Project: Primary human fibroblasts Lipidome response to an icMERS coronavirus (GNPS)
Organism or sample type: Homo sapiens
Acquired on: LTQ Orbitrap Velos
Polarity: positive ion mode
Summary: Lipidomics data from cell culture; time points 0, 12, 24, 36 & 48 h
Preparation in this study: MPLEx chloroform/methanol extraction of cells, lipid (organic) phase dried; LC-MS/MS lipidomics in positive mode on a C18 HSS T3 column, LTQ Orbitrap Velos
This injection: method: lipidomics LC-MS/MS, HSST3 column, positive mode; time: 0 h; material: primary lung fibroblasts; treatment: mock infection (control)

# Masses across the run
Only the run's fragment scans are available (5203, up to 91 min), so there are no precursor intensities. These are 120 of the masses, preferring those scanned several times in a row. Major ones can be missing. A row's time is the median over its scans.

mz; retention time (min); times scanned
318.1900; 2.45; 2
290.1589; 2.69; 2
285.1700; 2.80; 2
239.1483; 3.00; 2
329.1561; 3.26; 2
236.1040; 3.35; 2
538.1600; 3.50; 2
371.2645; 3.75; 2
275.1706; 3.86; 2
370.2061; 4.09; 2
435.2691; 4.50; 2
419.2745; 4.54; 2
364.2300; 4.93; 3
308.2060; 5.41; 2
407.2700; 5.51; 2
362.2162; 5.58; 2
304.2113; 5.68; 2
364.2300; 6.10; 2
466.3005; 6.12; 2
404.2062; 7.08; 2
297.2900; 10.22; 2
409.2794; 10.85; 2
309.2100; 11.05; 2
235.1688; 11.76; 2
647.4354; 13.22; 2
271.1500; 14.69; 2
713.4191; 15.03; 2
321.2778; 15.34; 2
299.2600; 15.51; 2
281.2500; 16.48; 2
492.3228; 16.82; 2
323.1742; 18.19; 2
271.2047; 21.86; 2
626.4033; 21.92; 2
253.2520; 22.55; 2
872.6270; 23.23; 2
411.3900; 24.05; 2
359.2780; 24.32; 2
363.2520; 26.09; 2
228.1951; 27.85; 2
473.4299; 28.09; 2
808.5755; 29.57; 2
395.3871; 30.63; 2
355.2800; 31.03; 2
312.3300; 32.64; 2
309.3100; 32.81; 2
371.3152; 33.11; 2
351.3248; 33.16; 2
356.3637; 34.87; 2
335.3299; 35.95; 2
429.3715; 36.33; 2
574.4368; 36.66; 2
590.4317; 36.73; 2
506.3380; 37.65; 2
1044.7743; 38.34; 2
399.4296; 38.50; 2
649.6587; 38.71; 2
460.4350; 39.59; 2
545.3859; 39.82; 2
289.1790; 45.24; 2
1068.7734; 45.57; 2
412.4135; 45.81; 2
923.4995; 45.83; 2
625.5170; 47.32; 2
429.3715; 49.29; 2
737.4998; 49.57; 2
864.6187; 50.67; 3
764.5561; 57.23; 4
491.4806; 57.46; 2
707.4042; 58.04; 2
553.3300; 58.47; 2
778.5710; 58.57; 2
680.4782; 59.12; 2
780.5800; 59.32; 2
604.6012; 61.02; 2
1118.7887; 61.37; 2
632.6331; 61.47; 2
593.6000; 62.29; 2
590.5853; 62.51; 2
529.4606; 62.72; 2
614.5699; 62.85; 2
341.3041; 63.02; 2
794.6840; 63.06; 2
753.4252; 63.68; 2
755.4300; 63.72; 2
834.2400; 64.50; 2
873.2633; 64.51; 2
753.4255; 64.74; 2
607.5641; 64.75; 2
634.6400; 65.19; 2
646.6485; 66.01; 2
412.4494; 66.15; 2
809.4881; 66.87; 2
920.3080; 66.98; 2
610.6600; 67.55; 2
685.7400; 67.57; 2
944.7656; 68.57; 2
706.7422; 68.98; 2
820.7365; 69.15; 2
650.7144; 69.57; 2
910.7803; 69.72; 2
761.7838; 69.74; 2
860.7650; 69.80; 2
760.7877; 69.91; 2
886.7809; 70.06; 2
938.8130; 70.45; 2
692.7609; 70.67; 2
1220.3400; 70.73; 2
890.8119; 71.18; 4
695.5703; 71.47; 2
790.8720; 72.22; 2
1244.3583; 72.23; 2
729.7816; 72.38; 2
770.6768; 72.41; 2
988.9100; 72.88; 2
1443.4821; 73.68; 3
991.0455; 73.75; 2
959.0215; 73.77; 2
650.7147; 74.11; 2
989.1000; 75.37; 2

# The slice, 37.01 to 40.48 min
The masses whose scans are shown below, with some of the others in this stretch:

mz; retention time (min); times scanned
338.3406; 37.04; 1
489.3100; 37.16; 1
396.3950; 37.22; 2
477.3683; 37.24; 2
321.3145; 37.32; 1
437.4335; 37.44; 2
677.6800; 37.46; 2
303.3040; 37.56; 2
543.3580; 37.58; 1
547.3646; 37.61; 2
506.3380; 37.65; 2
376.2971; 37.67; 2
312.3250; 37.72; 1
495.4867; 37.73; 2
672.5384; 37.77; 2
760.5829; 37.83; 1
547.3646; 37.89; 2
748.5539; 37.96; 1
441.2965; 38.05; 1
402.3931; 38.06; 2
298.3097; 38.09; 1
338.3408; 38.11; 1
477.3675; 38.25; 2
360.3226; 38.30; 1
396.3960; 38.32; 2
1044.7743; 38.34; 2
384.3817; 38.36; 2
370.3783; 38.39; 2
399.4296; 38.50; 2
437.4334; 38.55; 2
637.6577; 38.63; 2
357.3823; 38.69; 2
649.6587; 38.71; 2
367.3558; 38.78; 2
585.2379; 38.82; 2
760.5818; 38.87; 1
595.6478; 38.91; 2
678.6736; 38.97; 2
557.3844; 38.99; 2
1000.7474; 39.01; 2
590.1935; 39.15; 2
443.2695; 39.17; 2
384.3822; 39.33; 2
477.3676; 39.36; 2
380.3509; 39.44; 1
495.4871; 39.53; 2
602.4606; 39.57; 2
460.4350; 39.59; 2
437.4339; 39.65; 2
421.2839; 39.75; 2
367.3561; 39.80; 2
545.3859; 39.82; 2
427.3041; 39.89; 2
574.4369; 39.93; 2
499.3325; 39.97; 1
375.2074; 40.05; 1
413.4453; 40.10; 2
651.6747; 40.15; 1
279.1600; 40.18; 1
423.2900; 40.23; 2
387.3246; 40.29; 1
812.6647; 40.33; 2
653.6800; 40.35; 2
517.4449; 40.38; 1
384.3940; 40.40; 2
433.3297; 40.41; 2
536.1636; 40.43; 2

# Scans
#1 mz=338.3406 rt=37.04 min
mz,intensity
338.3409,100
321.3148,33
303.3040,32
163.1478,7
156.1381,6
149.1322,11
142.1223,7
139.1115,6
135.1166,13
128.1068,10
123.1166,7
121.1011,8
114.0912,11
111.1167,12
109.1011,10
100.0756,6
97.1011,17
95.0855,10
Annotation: Ion C22H44NO+, likely [M+H]+ of C22H43NO; structure open. Likely class: Fatty Acyls.
Annotated peaks: 95.0855: C7H11+; 97.1011: C7H13+; 100.0756: C5H10NO+; 109.1011: C8H13+; 111.1167: C8H15+; 114.0912: C6H12NO+; 121.1011: C9H13+; 123.1166: C9H15+; 128.1068: C7H14NO+; 135.1166: C10H15+; 139.1115: C9H15O+; 142.1223: C8H16NO+; 149.1322: C11H17+; 156.1381: C9H18NO+; 163.1478: C12H19+; 303.3040: C22H39+; 321.3148: C22H41O+; 338.3409: C22H44NO+ (precursor)

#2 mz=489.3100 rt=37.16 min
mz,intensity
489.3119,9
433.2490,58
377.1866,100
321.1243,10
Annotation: Ion C29H46O4P+, likely [M+H]+ of C29H45O4P; structure open.
Annotated peaks: 321.1243: C17H22O4P+; 377.1866: C21H30O4P+; 433.2490: C25H38O4P+; 489.3119: C29H46O4P+ (precursor)
Candidates for C29H45O4P [M+H]+, with the chance of each: bis(2,4-ditert-butylphenyl) methyl phosphate, COP(=O)(Oc1ccc(C(C)(C)C)cc1C(C)(C)C)Oc1ccc(C(C)(C)C)cc1C(C)(C)C, p=0.24; none of these, p=0.76

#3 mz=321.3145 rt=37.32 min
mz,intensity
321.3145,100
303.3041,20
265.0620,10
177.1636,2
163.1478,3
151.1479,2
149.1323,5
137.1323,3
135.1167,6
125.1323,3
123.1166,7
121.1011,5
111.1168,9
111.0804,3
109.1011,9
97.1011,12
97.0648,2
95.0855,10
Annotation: Level 3: related to the [M+H-H2O]+ ion of Lactobacillic acid, CCCCCCC1CC1CCCCCCCCCC(=O)O, with +C3H6 (+42.0470 Da). That gives C22H41O+.
Annotated peaks: 95.0855: C7H11+; 97.0648: C6H9O+; 97.1011: C7H13+; 109.1011: C8H13+; 111.0804: C7H11O+; 111.1168: C8H15+; 121.1011: C9H13+; 123.1166: C9H15+; 125.1323: C9H17+; 135.1167: C10H15+; 137.1323: C10H17+; 149.1323: C11H17+; 151.1479: C11H19+; 163.1478: C12H19+; 177.1636: C13H21+; 303.3041: C22H39+; 321.3145: C22H41O+ (precursor)

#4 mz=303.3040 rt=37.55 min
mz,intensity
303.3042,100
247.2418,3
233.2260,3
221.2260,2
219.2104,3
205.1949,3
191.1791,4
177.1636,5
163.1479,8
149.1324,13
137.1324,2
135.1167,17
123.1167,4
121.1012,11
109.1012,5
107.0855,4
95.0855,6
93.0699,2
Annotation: Composition C22H39+; not identified further.
Annotated peaks: 93.0699: C7H9+; 95.0855: C7H11+; 107.0855: C8H11+; 109.1012: C8H13+; 121.1012: C9H13+; 123.1167: C9H15+; 135.1167: C10H15+; 137.1324: C10H17+; 149.1324: C11H17+; 163.1479: C12H19+; 177.1636: C13H21+; 191.1791: C14H23+; 205.1949: C15H25+; 219.2104: C16H27+; 221.2260: C16H29+; 233.2260: C17H29+; 247.2418: C18H31+; 303.3042: C22H39+ (precursor)
Candidates for C22H38 [M+H]+, with the chance of each: CCC=CCC=CCC=CCC=CCCCCCCCCC (in silico), p=0.11; none of these, p=0.89

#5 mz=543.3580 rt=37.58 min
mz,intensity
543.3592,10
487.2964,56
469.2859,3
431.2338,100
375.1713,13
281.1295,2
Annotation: Ion C33H52O4P+, likely [M+H]+ of C33H51O4P; structure open.
Annotated peaks: 375.1713: C21H28O4P+; 431.2338: C25H36O4P+; 487.2964: C29H44O4P+; 543.3592: C33H52O4P+ (precursor)

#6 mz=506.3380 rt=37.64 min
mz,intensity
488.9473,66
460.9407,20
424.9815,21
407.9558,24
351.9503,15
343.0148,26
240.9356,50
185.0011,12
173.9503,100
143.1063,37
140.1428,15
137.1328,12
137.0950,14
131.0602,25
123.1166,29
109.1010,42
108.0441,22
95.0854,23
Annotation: By mass alone: 140.1428 C9H18N+, 137.1328 C10H17+, 131.0602 C8H7N2+, 123.1166 C9H15+, 109.1010 C8H13+, 95.0854 C7H11+.

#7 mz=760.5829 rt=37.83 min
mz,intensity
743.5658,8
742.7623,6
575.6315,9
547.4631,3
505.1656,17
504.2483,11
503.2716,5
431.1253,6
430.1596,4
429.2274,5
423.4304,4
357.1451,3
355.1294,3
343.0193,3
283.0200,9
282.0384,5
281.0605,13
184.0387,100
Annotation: Composition C42H83NO8P+; not identified further. Likely class: Glycerophospholipids.
Annotated peaks: 184.0387: C11H6NO2+

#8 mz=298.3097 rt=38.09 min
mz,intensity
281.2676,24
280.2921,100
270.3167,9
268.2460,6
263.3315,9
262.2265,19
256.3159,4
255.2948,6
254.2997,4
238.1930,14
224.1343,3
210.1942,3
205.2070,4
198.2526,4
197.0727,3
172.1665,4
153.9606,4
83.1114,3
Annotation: Ion formula probably C19H40NO+.

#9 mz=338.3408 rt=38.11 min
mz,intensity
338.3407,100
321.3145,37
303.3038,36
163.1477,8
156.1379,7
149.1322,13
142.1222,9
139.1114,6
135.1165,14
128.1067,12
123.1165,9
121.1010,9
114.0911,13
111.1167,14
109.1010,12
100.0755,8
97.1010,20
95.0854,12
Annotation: Ion C22H44NO+, likely [M+H]+ of C22H43NO; structure open. Likely class: Fatty Acyls.
Annotated peaks: 95.0854: C7H11+; 97.1010: C7H13+; 100.0755: C5H10NO+; 109.1010: C8H13+; 111.1167: C8H15+; 114.0911: C6H12NO+; 121.1010: C9H13+; 123.1165: C9H15+; 128.1067: C7H14NO+; 135.1165: C10H15+; 139.1114: C9H15O+; 142.1222: C8H16NO+; 149.1322: C11H17+; 156.1379: C9H18NO+; 163.1477: C12H19+; 303.3038: C22H39+; 321.3145: C22H41O+; 338.3407: C22H44NO+ (precursor)

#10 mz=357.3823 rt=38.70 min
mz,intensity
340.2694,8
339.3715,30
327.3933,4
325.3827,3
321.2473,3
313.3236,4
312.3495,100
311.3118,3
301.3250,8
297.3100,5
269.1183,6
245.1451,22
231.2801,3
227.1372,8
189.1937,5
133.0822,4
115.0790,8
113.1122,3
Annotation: Precursor loses H2O to 339.3715. Tentative formulas, best first: C22H49N2O+ 0.35.

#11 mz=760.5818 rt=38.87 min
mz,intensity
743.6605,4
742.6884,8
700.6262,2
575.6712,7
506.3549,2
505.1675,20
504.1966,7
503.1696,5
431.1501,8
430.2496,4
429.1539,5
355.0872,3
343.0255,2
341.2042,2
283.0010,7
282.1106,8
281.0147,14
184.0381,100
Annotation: Composition C42H83NO8P+; not identified further. Likely class: Glycerophospholipids.
Annotated peaks: 184.0381: C11H6NO2+

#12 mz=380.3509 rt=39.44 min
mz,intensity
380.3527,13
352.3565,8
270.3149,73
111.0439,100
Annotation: Composition C24H46NO2+; not identified further.
Annotated peaks: 111.0439: C6H7O2+; 270.3149: C18H40N+; 352.3565: C23H46NO+; 380.3527: C24H46NO2+ (precursor)

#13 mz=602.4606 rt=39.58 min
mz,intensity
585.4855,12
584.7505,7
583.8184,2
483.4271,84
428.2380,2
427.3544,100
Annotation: Composition C33H64NO8+; not identified further. This scan alone may not settle the call.

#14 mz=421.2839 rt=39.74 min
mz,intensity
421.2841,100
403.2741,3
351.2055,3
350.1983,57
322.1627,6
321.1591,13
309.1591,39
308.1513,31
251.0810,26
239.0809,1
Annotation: Ion C27H37N2O2+, likely [M+H]+ of C27H36N2O2; structure open. Likely class: Anthracenes.
Annotated peaks: 251.0810: C15H11N2O2+; 308.1513: C19H20N2O2+•; 309.1591: C19H21N2O2+; 321.1591: C20H21N2O2+; 350.1983: C22H26N2O2+•; 351.2055: C22H27N2O2+; 403.2741: C27H35N2O+; 421.2841: C27H37N2O2+ (precursor)
Candidates for C27H36N2O2 [M+H]+, with the chance of each: CCCCCCCCNc1ccc(NCCCCC)c2c1C(=O)c1ccccc1C2=O (in silico), p=0.14; 1-(2-ethylhexylamino)-4-(pentylamino)anthracene-9,10-dione, CCCCCNc1ccc(NCC(CC)CCCC)c2c1C(=O)c1ccccc1C2=O, p=0.06; CCCCC(CC)CNc1ccc(NCCC(C)C)c2c1C(=O)c1ccccc1C2=O, p=0.04; none of these, p=0.76

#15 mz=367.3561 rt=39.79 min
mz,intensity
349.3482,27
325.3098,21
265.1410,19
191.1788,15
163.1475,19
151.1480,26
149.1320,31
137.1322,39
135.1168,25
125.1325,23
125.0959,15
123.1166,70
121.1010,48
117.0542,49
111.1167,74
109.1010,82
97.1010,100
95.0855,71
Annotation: Ion C24H47O2+, likely [M+H]+ of C24H46O2; structure open.
Annotated peaks: 95.0855: C7H11+; 97.1010: C7H13+; 109.1010: C8H13+; 111.1167: C8H15+; 121.1010: C9H13+; 123.1166: C9H15+; 125.0959: C8H13O+; 125.1325: C9H17+; 135.1168: C10H15+; 137.1322: C10H17+; 149.1320: C11H17+; 151.1480: C11H19+; 163.1475: C12H19+; 191.1788: C14H23+; 325.3098: C21H41O2+

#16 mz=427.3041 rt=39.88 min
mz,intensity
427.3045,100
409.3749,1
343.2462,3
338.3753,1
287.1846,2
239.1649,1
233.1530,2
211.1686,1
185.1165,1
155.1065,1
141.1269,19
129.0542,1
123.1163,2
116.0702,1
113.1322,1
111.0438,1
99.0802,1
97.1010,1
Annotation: Ion formula probably C24H43O6+.
Annotated peaks: 111.0438: C6H7O2+; 113.1322: C8H17+; 123.1163: C9H15+; 129.0542: C6H9O3+; 141.1269: C9H17O+; 155.1065: C9H15O2+; 211.1686: C13H23O2+; 233.1530: C15H21O2+; 239.1649: C14H23O3+; 287.1846: C15H27O5+; 343.2462: C19H35O5+; 427.3045: C24H43O6+ (precursor)
Candidates for C24H42O6 [M+H]+, with the chance of each: CC(CC(=O)OC1COC2C(OC(=O)CC(C)CC(C)(C)C)COC12)CC(C)(C)C, p=0.05; CCCCCCCCC(=O)OC1COC2C(OC(=O)CCCCCCCC)COC12, p=0.04; CCCCCCCCC(=O)OC1COC2C1OCC21OOC1CCCCCCCC, p=0.03; none of these, p=0.88

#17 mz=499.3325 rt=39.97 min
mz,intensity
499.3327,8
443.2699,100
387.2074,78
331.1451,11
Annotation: Ion formula probably C31H48O3P+. Likely class: Benzene and substituted derivatives.
Annotated peaks: 331.1451: C19H24O3P+; 387.2074: C23H32O3P+; 443.2699: C27H40O3P+; 499.3327: C31H48O3P+ (precursor)

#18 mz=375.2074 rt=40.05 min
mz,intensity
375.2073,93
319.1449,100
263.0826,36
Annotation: Precursor loses C4H8 to 319.1449. Tentative formulas, best first: C23H32ClO2+ 0.28.

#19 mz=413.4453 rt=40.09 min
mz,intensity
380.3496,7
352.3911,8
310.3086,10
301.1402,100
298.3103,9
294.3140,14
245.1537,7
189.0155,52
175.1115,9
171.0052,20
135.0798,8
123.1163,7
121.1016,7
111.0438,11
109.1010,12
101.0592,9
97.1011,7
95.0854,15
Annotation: By mass alone: 123.1163 C9H15+, 121.1016 C9H13+, 109.1010 C8H13+, 97.1011 C7H13+, 95.0854 C7H11+.

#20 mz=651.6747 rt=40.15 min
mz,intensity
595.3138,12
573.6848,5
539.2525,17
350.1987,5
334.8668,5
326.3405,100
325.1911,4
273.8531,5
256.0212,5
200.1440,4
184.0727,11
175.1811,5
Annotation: Ion formula probably C42H87N2O2+.
Annotated peaks: 175.1811: C9H23N2O+; 326.3405: C21H44NO+

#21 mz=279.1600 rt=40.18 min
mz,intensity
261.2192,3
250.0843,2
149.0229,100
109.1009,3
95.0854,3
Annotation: [M+H]+ of C16H22O4; a weak lead is Dibutyl phthalate, CCCCOC(=O)c1ccccc1C(=O)OCCCC or something close to it. Likely class: Benzene and substituted derivatives.
Annotated peaks: 149.0229: C8H5O3+

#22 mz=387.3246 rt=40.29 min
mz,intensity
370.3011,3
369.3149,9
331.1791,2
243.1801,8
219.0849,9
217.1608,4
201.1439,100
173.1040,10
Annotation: Ion formula probably C24H44NaO2+. This ion alone may not settle the call. Some main peaks are unassigned, so the spectrum may be mixed.

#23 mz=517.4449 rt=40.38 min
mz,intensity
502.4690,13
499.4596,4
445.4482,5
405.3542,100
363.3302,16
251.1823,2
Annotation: Tentative formulas, best first: C30H61O6+ 0.45.

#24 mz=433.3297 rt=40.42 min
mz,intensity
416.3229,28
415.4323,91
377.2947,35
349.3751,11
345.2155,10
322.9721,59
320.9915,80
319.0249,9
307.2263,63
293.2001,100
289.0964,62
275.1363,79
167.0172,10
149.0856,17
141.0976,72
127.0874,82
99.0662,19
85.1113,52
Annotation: Ion formula probably C27H45O4+. This scan alone may not settle the call. Some main peaks are unassigned, so the spectrum may be mixed.

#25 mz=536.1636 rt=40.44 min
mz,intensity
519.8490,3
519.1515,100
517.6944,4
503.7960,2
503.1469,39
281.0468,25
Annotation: Likely siloxane background ion. This scan alone may not settle the call.

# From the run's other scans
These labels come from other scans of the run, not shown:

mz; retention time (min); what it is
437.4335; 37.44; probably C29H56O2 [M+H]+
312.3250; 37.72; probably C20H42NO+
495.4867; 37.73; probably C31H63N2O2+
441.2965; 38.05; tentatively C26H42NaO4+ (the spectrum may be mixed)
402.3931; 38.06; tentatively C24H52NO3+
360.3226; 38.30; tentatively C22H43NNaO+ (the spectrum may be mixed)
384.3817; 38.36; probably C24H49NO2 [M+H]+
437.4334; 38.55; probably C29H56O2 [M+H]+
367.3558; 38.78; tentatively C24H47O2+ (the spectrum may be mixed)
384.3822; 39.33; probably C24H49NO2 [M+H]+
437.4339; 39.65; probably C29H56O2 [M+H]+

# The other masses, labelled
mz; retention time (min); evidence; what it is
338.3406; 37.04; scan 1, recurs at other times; probably C22H43NO [M+H]+ (perhaps background, or a peak's tail)
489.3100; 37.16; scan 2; probably C29H45O4P [M+H]+
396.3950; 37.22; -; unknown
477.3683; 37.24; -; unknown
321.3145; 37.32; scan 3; C22H41O+
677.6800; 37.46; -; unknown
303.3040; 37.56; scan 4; C22H39+
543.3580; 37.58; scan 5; probably C33H51O4P [M+H]+
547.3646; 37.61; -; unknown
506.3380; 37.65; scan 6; unknown
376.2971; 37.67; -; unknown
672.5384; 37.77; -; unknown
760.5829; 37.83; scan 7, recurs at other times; C42H83NO8P+ (perhaps background, or a peak's tail)
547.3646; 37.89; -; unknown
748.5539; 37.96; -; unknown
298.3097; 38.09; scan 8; tentatively C19H40NO+
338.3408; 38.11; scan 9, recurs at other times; probably C22H43NO [M+H]+ (perhaps background, or a peak's tail)
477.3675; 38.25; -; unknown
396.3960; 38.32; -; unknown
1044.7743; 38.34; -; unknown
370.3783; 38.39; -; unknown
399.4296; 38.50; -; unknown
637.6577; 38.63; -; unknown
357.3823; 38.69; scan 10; unknown
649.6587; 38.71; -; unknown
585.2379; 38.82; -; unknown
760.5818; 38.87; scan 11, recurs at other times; C42H83NO8P+ (perhaps background, or a peak's tail)
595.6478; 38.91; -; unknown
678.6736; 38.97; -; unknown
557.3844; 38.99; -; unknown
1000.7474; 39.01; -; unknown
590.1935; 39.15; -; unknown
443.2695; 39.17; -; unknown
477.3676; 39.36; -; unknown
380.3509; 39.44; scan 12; C24H46NO2+
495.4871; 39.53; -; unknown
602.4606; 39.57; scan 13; probably C33H64NO8+
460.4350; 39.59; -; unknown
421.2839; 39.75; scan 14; probably C27H36N2O2 [M+H]+
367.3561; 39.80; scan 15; probably C24H46O2 [M+H]+
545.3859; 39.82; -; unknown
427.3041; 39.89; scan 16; tentatively C24H43O6+
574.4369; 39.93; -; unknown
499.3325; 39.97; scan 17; tentatively C31H48O3P+
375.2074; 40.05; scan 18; unknown
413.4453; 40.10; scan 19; unknown
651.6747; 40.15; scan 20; tentatively C42H87N2O2+
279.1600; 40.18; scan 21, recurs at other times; tentatively Dibutyl phthalate or an isomer, C16H22O4 [M+H]+, usually a lab contaminant (perhaps background, or a peak's tail)
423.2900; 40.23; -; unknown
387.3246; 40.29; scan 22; tentatively C24H44NaO2+ (the spectrum may be mixed)
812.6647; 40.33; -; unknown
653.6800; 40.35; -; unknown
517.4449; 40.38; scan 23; unknown
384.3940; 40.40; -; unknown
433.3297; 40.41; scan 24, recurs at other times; tentatively C27H45O4+ (the spectrum may be mixed) (perhaps background, or a peak's tail)
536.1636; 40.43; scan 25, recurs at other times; probably a siloxane background ion (perhaps background, or a peak's tail)